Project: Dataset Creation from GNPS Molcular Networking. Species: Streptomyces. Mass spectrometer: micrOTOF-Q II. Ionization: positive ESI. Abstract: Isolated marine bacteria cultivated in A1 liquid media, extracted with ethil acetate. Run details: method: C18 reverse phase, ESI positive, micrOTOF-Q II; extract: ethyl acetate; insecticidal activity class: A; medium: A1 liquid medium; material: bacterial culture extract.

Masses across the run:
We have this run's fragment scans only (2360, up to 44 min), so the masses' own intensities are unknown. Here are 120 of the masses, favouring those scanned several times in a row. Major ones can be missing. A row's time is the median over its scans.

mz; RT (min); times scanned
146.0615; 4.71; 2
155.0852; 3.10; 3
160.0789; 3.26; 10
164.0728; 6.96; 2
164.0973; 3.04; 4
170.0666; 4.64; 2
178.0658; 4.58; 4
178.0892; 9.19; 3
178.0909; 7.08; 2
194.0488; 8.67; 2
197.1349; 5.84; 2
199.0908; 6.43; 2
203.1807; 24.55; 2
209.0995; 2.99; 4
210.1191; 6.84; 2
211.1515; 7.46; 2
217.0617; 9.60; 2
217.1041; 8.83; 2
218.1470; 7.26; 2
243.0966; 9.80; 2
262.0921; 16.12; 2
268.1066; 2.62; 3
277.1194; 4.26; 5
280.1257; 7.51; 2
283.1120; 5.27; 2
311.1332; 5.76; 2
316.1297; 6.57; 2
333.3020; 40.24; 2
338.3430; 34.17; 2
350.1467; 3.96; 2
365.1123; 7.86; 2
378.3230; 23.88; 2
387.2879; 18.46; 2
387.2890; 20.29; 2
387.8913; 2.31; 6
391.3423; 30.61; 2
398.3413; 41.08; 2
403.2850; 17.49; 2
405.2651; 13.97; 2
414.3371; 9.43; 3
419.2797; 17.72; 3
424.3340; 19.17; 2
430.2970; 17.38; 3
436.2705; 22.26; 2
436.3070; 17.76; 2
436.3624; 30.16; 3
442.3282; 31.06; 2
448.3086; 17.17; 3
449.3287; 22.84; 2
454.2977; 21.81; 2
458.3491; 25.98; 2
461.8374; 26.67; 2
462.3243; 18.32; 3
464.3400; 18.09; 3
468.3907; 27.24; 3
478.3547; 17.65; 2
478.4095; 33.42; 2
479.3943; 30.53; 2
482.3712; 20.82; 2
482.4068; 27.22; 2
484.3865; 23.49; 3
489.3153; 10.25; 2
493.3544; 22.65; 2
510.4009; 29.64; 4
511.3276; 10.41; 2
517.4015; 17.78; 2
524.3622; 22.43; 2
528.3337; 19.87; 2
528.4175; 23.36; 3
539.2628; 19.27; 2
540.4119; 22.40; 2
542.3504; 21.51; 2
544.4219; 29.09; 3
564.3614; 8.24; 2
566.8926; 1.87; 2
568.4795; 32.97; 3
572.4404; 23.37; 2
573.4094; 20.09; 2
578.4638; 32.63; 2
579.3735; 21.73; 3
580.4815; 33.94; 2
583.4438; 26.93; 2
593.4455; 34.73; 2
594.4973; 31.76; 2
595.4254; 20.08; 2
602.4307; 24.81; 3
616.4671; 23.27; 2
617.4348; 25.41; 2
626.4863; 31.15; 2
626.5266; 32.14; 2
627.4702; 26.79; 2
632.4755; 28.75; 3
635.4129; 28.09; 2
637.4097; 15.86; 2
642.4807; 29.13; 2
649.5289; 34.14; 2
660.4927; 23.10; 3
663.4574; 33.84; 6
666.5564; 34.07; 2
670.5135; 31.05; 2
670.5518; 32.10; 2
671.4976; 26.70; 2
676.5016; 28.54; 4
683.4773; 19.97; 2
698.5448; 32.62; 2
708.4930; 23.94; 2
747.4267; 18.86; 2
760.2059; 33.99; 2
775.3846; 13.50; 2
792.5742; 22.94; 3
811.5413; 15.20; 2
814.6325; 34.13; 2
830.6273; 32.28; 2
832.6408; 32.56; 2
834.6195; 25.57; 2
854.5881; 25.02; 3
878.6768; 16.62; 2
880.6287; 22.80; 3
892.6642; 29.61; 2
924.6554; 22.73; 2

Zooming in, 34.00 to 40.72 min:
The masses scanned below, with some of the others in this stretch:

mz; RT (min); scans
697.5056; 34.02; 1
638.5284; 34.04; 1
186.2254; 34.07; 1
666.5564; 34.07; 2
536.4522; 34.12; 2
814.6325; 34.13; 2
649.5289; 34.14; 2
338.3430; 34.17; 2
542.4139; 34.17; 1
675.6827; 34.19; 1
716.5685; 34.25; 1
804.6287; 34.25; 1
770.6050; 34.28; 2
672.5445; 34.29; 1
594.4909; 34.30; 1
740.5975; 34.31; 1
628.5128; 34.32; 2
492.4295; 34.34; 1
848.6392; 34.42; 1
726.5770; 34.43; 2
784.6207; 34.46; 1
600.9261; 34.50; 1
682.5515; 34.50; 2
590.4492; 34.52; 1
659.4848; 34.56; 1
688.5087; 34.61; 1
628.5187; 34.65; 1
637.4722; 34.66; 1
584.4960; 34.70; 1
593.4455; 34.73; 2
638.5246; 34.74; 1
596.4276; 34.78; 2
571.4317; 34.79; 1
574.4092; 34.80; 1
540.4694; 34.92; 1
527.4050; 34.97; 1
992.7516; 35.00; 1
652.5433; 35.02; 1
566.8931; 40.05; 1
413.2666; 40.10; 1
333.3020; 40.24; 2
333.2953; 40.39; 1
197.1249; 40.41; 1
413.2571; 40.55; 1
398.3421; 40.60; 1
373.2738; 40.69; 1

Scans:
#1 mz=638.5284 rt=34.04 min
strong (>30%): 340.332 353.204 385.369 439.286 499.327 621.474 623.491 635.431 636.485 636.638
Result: Formula: undetermined. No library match.

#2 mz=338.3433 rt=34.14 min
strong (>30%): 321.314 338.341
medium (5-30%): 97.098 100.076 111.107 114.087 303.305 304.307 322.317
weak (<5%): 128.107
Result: Likely the lipid FA 22:1 amide (C22H43NO, [M+H]+).
Assigned peaks:
  338.341 C22H44NO+ precursor
  321.314 C22H41O+ (loss of NH3)
  303.305 C22H39+ (loss of H2O + NH3)
  128.107 C7H14NO+
  100.076 C5H10NO+

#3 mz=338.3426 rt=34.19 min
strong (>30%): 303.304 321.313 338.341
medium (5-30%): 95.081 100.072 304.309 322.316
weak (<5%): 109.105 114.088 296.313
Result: The ion is C22H44NO+.
Assigned peaks:
  338.341 C22H44NO+ precursor
  321.313 C22H41O+ (loss of NH3)
  303.304 C22H39+ (loss of H2O + NH3)

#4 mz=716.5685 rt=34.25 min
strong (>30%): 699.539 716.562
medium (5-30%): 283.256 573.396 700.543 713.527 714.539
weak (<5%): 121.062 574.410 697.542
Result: Precursor loses NH3 to 699.539. Formula: undetermined. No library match.

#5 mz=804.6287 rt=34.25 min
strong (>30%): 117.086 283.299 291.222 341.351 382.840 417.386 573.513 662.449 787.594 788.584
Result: Precursor loses NH3 to 787.594. Formula: undetermined. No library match.

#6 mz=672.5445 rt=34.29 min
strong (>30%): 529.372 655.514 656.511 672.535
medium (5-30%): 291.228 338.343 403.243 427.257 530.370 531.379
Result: Precursor loses NH3 to 655.514. Formula: undetermined. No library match.

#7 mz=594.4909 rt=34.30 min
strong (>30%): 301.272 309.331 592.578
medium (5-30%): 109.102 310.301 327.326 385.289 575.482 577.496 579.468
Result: Small ions: 109.102 C8H13+. Formula: undetermined. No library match.

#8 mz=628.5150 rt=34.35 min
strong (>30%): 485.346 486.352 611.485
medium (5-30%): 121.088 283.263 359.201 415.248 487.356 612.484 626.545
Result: Precursor loses NH3 to 611.485. Ranked ion formulas (unconfirmed): C36H70NO7+, score 0.62. Top candidate: [M+NH4]+ of C36H66O7. Assuming C36H70NO7+: peaks explained: 612.484 C35H66NO7+, 611.485 C36H67O7+, 485.346 C27H49O7+, 359.201 C18H31O7+, 283.263 C18H35O2+. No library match.

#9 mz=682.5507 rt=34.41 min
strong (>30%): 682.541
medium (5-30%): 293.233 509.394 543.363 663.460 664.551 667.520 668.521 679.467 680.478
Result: Formula: undetermined. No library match.

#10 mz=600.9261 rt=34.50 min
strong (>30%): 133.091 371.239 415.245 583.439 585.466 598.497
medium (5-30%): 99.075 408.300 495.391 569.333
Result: Formula: undetermined. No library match.

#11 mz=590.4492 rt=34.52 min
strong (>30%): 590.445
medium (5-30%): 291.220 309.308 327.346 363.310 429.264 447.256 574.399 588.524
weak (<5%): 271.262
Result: Formula: undetermined. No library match.

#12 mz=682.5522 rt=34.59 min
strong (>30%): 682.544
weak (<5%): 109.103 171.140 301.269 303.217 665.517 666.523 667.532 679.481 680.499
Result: Precursor loses NH3 to 665.517. Formula: undetermined. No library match.

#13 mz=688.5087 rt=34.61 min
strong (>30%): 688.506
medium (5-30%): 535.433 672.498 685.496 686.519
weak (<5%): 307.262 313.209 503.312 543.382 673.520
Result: Formula: undetermined. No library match.

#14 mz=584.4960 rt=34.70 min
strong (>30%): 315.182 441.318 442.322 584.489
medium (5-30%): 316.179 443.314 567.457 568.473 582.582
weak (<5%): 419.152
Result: Best ion formula, uncertain: C34H66NO6+.
Assigned peaks:
  584.489 C34H66NO6+ precursor
  567.457 C34H63O6+ (loss of NH3)
  441.318 C25H45O6+

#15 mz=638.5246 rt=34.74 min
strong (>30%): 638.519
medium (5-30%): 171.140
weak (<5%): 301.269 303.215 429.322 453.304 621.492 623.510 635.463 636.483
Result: Precursor loses NH3 to 621.492. Formula: undetermined. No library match.

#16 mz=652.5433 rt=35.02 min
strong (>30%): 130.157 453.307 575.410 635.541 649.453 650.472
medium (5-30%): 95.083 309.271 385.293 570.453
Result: Small ions: 130.157 C8H20N+. Formula: undetermined. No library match.

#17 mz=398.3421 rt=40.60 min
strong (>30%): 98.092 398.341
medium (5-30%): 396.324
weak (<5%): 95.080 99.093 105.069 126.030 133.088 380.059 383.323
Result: Best ion formula, uncertain: C27H44NO+.

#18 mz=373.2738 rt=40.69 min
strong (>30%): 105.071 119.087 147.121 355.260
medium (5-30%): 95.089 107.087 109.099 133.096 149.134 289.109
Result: Best ion formula, uncertain: C24H37O3+. Much of the strong signal is not assigned to this ion.

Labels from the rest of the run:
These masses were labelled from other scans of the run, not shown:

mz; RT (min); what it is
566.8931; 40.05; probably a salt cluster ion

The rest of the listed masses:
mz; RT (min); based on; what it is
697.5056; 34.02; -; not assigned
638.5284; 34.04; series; probably an ethoxylated polymer, in a series 44.026 Da apart in neutral mass
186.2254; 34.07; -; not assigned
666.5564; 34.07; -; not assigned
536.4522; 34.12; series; probably an ethoxylated polymer, in a series 44.026 Da apart in neutral mass
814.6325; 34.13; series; probably an ethoxylated polymer, in a series 44.026 Da apart in neutral mass
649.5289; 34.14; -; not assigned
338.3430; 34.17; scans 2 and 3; likely FA 22:1 amide, C22H43NO [M+H]+, usually a lab contaminant
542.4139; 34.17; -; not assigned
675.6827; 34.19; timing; probably [2M+H]+ of the molecule that gives 338.3430 (likely FA 22:1 amide), usually a lab contaminant
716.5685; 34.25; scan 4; not assigned
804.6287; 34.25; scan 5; not assigned
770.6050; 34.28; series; probably an ethoxylated polymer, in a series 44.026 Da apart in neutral mass
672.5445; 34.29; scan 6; not assigned
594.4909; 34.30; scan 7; not assigned
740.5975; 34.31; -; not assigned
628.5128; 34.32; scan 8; not assigned
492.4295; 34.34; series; probably an ethoxylated polymer, in a series 44.026 Da apart in neutral mass
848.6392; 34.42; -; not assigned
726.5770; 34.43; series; probably an ethoxylated polymer, in a series 44.026 Da apart in neutral mass
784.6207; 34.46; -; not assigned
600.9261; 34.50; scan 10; not assigned
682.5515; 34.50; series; probably an ethoxylated polymer, in a series 44.026 Da apart in neutral mass
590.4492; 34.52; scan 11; not assigned
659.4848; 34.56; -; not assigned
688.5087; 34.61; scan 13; not assigned
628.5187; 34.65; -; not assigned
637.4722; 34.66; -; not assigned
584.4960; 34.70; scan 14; tentatively C34H66NO6+
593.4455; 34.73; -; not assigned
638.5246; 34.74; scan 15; not assigned
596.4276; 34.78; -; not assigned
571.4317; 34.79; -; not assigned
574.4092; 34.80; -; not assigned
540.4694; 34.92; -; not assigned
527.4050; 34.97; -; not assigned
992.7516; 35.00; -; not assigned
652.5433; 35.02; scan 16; not assigned
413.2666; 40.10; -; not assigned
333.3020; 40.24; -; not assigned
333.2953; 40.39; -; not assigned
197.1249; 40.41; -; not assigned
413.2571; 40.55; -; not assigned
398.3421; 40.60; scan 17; tentatively C27H44NO+
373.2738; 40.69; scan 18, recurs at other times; tentatively C24H37O3+ (the spectrum may be mixed) (perhaps background, or a peak's tail)

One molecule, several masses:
- At 34.17 min, 2 masses probably come from one molecule, likely FA 22:1 amide (C22H43NO), usually a lab contaminant: 338.3430 [M+H]+ and 675.6827 [2M+H]+.